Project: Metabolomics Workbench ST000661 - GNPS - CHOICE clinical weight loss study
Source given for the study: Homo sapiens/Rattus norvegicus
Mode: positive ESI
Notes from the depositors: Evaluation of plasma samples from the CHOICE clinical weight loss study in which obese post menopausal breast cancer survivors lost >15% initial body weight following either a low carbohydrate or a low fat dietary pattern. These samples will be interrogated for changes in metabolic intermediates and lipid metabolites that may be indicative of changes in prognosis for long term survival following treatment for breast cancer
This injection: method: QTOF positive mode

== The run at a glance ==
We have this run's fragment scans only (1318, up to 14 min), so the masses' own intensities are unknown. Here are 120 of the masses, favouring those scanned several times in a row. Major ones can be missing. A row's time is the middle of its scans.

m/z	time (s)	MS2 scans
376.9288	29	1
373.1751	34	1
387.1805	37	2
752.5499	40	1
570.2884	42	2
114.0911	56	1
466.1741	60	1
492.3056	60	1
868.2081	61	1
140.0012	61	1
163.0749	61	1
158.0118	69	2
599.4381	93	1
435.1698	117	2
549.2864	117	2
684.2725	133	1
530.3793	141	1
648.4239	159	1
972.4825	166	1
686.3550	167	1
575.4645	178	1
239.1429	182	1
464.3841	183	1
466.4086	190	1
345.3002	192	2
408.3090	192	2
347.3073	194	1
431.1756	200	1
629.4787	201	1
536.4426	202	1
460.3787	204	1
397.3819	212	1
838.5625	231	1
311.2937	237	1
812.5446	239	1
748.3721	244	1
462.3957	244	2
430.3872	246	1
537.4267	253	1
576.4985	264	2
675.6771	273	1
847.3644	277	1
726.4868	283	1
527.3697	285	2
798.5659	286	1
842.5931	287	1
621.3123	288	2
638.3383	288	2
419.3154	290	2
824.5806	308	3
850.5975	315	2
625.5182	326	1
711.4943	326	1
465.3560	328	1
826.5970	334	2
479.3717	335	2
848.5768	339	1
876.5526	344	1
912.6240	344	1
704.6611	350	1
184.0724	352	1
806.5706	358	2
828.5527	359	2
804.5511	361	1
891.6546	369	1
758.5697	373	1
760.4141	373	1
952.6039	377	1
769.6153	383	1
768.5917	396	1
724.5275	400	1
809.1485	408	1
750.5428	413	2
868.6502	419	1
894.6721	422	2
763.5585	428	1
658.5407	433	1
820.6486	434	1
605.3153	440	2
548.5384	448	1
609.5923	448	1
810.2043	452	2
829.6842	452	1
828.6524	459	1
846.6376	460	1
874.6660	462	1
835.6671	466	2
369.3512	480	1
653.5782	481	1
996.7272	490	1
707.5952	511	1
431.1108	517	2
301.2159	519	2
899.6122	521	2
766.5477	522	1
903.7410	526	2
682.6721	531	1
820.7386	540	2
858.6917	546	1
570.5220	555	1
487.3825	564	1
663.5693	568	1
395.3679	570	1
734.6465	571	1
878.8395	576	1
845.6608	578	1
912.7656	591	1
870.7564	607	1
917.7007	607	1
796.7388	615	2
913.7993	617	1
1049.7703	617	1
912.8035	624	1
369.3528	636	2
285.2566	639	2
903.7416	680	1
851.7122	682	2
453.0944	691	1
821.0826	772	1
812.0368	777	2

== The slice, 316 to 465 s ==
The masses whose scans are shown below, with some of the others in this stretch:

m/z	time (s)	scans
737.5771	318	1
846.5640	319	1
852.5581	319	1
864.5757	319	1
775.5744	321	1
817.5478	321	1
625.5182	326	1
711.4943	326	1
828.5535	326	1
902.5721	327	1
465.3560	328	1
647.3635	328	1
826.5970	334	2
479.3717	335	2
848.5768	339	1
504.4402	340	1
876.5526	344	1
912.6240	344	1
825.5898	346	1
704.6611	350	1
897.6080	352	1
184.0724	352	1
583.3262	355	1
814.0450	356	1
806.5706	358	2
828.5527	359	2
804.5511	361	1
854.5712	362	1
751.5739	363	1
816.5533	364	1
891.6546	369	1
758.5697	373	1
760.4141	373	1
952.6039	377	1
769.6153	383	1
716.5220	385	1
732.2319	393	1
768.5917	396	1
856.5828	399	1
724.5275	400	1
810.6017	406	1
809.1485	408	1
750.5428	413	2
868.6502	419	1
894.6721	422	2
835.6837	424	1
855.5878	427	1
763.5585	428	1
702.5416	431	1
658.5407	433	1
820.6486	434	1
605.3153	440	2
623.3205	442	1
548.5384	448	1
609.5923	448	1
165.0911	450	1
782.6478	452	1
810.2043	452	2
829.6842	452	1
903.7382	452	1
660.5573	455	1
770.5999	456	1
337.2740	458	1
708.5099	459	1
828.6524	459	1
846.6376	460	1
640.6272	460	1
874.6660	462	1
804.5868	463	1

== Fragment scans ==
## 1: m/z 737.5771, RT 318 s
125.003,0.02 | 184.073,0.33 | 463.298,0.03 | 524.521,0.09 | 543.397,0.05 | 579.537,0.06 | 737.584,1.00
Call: Tentatively the lipid PC 31:0 (C39H78NO8P, [M+NH4]+). This scan alone may not settle the call.
Annotated peaks:
- 737.584 C39H82N2O8P+ (precursor)
- 524.521 C37H66N+
- 184.073 C5H15NO4P+

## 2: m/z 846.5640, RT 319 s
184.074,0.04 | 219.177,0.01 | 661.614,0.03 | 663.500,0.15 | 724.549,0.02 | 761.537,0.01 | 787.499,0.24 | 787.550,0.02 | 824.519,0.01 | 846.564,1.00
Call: Composition C46H82NNaO9P+; not identified further. This scan alone may not settle the call.

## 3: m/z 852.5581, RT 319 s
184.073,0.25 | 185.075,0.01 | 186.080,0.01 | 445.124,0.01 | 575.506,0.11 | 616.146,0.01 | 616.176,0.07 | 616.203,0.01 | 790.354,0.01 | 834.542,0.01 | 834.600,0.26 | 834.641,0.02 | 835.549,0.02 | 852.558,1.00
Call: Composition C43H83NO13P+; not identified further. Class: Glycerophospholipids. This scan alone may not settle the call.
Annotated peaks:
- 852.558 C43H83NO13P+ (precursor)
- 575.506 C37H67O4+
- 184.073 C5H15NO4P+

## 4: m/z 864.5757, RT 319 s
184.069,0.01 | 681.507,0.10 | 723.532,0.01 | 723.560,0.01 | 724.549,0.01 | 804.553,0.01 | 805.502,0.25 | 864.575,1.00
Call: Tentative composition C46H84NNaO10P+. Class: Glycerophospholipids.
Annotated peaks:
- 864.575 C46H84NNaO10P+ (precursor)
- 805.502 C43H75NaO10P+ loss of C3H9N

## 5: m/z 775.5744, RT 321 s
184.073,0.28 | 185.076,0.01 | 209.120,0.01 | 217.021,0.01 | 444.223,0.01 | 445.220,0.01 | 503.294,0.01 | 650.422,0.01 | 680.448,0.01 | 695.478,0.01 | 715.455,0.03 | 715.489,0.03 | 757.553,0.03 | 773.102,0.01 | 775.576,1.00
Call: Tentatively the lipid SM 40:7;O2 (C45H79N2O6P, [M+H]+). This scan alone may not settle the call.
Annotated peaks:
- 775.576 C45H80N2O6P+ (precursor)
- 184.073 C5H15NO4P+

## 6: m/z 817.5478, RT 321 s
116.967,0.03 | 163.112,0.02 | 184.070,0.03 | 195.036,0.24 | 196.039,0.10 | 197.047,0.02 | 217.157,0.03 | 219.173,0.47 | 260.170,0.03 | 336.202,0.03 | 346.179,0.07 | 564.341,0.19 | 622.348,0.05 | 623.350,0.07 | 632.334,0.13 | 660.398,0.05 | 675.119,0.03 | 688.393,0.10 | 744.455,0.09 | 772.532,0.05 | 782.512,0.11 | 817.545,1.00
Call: Tentative composition C48H73N4O7+. Class: Benzene and substituted derivatives. This scan alone may not settle the call.
Annotated peaks:
- 817.545 C48H73N4O7+ (precursor)
- 782.512 C48H68N3O6+ loss of H2O + NH3
- 744.455 C44H62N3O7+ loss of C4H11N
- 688.393 C40H54N3O7+ loss of C8H19N
- 660.398 C39H54N3O6+ loss of C9H19NO
- 632.334 C36H46N3O7+ loss of C12H27N
- 622.348 C35H48N3O7+ loss of C13H25N
- 564.341 C33H46N3O5+
- 336.202 C15H30NO7+
- 163.112 C11H15O+

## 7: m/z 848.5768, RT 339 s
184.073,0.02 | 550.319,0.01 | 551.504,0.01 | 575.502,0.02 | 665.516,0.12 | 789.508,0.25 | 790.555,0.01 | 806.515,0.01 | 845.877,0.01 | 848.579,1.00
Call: Likely the lipid PC 38:4;O (C46H84NO9P, [M+Na]+).
Annotated peaks:
- 848.579 C46H84NNaO9P+ (precursor)
- 789.508 C43H75NaO9P+ loss of C3H9N

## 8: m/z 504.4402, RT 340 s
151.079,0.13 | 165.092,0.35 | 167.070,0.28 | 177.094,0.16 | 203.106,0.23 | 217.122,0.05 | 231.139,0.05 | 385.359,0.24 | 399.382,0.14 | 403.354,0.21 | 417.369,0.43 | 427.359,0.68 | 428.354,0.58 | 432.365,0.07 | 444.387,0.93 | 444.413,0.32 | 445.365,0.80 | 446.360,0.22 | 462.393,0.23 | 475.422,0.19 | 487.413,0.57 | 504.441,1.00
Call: Precursor loses NH3 to 487.413, C3H6 to 462.393, C3H9N to 445.365.

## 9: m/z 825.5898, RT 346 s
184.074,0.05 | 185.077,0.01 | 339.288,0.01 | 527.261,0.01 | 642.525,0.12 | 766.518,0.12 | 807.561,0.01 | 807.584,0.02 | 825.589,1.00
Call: Ion C47H83N2NaO6P+, likely [M+Na]+ of C47H83N2O6P; structure open. Class: Sphingolipids.
Annotated peaks:
- 825.589 C47H83N2NaO6P+ (precursor)
- 807.584 C47H81N2NaO5P+ loss of H2O
- 766.518 C44H74NNaO6P+ loss of C3H9N
- 339.288 C19H40NaO3+

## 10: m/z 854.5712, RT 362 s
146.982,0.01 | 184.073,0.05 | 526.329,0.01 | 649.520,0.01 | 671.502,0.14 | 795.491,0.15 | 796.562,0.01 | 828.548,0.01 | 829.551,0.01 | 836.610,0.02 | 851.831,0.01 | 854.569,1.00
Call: Ion C48H82NNaO8P+, likely [M+Na]+ of C48H82NO8P; structure open. Class: Glycerophospholipids.
Annotated peaks:
- 854.569 C48H82NNaO8P+ (precursor)
- 828.548 C46H80NNaO8P+ loss of C2H2
- 795.491 C45H73NaO8P+ loss of C3H9N
- 146.982 C2H5NaO4P+

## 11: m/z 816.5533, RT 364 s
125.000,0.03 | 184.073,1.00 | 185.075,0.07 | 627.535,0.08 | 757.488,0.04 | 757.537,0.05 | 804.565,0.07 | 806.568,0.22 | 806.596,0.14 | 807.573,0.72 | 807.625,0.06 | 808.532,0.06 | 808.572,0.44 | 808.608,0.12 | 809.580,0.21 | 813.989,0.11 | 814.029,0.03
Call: Composition C47H79NO8P+; not identified further. This scan alone may not settle the call.

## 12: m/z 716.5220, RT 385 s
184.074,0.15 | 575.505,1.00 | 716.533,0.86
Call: Tentative composition C39H75NO8P+. Class: Glycerophospholipids.
Annotated peaks:
- 575.505 C37H67O4+ loss of C2H8NO4P
- 184.074 C5H15NO4P+

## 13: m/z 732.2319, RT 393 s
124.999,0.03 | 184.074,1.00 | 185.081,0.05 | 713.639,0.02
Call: Ranked ion formulas (unconfirmed): C29H43NNaO19+ 0.15.

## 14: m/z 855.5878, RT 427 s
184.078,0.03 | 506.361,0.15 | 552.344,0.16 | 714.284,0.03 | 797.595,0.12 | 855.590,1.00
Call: Tentative composition C46H84N2O10P+.
Annotated peaks:
- 855.590 C46H84N2O10P+ (precursor)
- 797.595 C45H84NO8P+•
- 552.344 C30H51NO6P+
- 506.361 C26H53NO6P+

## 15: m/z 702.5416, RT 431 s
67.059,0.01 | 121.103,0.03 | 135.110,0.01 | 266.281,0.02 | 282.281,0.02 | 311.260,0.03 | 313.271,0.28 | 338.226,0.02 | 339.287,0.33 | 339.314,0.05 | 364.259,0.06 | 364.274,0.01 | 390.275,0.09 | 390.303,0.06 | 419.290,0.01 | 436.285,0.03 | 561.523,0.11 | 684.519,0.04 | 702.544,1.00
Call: Tentative composition C39H77NO7P+. This scan alone may not settle the call.

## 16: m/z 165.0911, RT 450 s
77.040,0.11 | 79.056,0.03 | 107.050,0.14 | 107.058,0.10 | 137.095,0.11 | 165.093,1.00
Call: Ion C10H13O2+, likely [M+H]+ of C10H12O2; structure open.

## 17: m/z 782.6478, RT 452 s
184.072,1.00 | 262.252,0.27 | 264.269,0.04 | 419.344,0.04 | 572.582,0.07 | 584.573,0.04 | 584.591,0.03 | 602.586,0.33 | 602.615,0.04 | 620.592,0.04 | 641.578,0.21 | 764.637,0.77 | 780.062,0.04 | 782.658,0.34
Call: Precursor loses H2O to 764.637, C6H12O6 to 602.586.

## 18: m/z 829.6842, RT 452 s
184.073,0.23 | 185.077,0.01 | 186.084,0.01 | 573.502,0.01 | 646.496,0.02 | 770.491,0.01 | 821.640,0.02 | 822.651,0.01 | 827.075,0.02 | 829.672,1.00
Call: Likely the lipid SM 42:2;O3 (C47H93N2O7P, [M+H]+). This scan alone may not settle the call.
Annotated peaks:
- 829.672 C47H94N2O7P+ (precursor)
- 573.502 C34H70O4P+
- 184.073 C5H15NO4P+

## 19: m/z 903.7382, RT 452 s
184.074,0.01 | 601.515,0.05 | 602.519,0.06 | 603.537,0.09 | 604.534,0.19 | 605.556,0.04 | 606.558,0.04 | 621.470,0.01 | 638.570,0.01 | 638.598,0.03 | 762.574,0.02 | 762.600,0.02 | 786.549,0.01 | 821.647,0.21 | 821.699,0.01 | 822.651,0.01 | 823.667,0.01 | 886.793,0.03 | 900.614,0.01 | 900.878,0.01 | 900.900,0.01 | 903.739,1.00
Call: Tentative composition C57H100NaO6+. Another ion of the same compound would help confirm this.

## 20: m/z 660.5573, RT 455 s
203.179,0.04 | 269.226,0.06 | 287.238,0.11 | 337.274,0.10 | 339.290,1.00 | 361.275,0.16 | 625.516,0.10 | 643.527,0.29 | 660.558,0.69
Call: diacylglycerol; DG 18:1_20:4; C41H70O5; [M+NH4]+.
Annotated peaks:
- 660.558 C41H74NO5+ (precursor)
- 643.527 C41H71O5+ loss of NH3
- 361.275 C23H37O3+
- 339.290 C21H39O3+
- 337.274 C21H37O3+
- 287.238 C20H31O+
- 269.226 C20H29+
- 203.179 C15H23+

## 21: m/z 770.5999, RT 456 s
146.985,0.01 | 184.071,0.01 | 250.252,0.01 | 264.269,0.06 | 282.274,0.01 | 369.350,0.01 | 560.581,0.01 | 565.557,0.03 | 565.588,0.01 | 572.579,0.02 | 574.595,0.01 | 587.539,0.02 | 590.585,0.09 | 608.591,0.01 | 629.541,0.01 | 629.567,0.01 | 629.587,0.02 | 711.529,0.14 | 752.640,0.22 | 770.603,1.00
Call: Tentative composition C42H86NNaO7P+. Class: Glycerophospholipids. This scan alone may not settle the call.
Annotated peaks:
- 770.603 C42H86NNaO7P+ (precursor)
- 711.529 C39H77NaO7P+ loss of C3H9N
- 629.587 C40H78NaO3+ loss of C2H8NO4P
- 572.579 C39H74NO+
- 565.557 C37H73O3+
- 264.269 C18H34N+

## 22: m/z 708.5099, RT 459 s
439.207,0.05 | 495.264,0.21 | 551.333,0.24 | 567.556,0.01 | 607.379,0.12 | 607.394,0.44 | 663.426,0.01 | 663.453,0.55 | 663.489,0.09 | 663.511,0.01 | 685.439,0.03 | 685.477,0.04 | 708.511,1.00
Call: Precursor loses CH3NO to 663.489, C2H7N to 663.453.

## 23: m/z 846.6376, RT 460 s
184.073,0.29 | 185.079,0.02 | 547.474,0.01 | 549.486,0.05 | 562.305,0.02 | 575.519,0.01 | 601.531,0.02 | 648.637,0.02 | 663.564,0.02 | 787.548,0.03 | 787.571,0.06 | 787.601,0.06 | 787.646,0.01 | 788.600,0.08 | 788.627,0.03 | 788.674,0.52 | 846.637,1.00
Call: Tentative composition C48H90NNaO7P+. Another ion of the same compound would help confirm this.

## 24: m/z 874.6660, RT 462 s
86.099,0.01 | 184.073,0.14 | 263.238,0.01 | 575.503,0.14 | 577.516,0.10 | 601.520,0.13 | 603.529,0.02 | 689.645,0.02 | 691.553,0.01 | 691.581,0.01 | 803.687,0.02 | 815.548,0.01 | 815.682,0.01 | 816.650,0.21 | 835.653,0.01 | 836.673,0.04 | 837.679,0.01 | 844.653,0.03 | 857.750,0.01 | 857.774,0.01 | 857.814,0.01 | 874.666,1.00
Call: Level 3: PC O-44:7 | C52H92NO7P | [M+H]+.
Annotated peaks:
- 874.666 C52H93NO7P+ (precursor)
- 689.645 C45H85O4+ loss of C7H8NO3P
- 601.520 C39H69O4+
- 575.503 C37H67O4+
- 263.238 C18H31O+
- 184.073 C5H15NO4P+

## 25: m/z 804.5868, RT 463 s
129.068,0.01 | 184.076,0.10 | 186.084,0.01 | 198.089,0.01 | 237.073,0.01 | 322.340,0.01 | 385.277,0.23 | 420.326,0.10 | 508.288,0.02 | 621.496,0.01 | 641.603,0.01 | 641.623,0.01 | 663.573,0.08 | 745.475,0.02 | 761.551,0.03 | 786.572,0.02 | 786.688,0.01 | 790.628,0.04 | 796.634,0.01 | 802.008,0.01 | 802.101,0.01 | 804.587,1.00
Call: Composition C47H83NO7P+; not identified further. Class: Glycerophospholipids.
Annotated peaks:
- 804.587 C47H83NO7P+ (precursor)
- 761.551 C45H78O7P+ loss of C2H5N
- 663.573 C45H75O3+ loss of C2H8NO4P
- 385.277 C28H35N+•
- 198.089 C6H17NO4P+
- 184.076 C12H10NO+

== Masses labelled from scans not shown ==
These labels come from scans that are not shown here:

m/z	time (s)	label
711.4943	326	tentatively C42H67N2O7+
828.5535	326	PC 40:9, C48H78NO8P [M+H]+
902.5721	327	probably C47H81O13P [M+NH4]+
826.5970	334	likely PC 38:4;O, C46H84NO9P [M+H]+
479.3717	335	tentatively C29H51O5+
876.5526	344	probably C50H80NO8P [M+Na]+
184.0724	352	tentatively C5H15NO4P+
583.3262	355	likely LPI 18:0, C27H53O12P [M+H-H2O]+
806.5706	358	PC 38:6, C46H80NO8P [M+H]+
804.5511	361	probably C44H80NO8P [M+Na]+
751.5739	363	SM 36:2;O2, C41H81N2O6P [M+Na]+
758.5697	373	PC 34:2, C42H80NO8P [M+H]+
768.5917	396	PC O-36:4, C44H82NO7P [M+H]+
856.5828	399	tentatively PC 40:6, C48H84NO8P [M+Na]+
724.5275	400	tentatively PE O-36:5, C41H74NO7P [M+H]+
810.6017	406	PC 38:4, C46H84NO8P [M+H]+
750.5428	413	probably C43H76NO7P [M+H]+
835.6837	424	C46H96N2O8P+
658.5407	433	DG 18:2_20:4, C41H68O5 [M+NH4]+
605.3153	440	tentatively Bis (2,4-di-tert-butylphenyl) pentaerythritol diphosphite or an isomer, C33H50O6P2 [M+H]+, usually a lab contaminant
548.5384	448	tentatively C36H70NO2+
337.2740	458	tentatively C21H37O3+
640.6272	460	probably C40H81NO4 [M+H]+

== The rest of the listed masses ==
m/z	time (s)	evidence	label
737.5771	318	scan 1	tentatively PC 31:0, C39H78NO8P [M+NH4]+
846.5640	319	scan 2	probably C46H82NNaO9P+
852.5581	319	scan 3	probably C43H83NO13P+
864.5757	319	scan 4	tentatively C46H84NNaO10P+
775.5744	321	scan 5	tentatively SM 40:7;O2, C45H79N2O6P [M+H]+
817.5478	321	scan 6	tentatively C48H73N4O7+
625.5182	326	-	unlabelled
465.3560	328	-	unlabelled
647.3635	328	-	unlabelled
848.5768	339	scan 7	likely PC 38:4;O, C46H84NO9P [M+Na]+
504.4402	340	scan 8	unlabelled
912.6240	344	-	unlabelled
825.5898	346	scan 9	probably C47H83N2O6P [M+Na]+
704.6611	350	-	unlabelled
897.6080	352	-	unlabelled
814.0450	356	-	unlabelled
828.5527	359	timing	probably [M+Na]+ of the molecule that gives 806.5706 (PC 38:6)
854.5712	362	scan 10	probably C48H82NO8P [M+Na]+
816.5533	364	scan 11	probably C47H79NO8P+
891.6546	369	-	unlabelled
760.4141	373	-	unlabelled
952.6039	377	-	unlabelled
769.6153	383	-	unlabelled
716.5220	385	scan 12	tentatively C39H75NO8P+
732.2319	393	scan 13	unlabelled
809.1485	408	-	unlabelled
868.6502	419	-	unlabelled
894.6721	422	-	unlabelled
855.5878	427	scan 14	tentatively C46H84N2O10P+
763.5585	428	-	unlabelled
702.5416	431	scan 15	tentatively C39H77NO7P+
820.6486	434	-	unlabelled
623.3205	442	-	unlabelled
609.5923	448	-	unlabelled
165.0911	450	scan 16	probably C10H12O2 [M+H]+
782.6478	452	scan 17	unlabelled
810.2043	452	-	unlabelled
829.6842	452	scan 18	likely SM 42:2;O3, C47H93N2O7P [M+H]+
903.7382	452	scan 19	tentatively C57H100NaO6+
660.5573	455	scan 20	DG 18:1_20:4, C41H70O5 [M+NH4]+
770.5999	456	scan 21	tentatively C42H86NNaO7P+
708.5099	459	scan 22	unlabelled
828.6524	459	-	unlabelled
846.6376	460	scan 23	tentatively C48H90NNaO7P+
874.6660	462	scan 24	PC O-44:7, C52H92NO7P [M+H]+
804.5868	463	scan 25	C47H83NO7P+

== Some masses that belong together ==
- At 358 s, 2 masses probably come from one molecule, PC 38:6 (C46H80NO8P): 806.5706 [M+H]+ and 828.5527 [M+Na]+.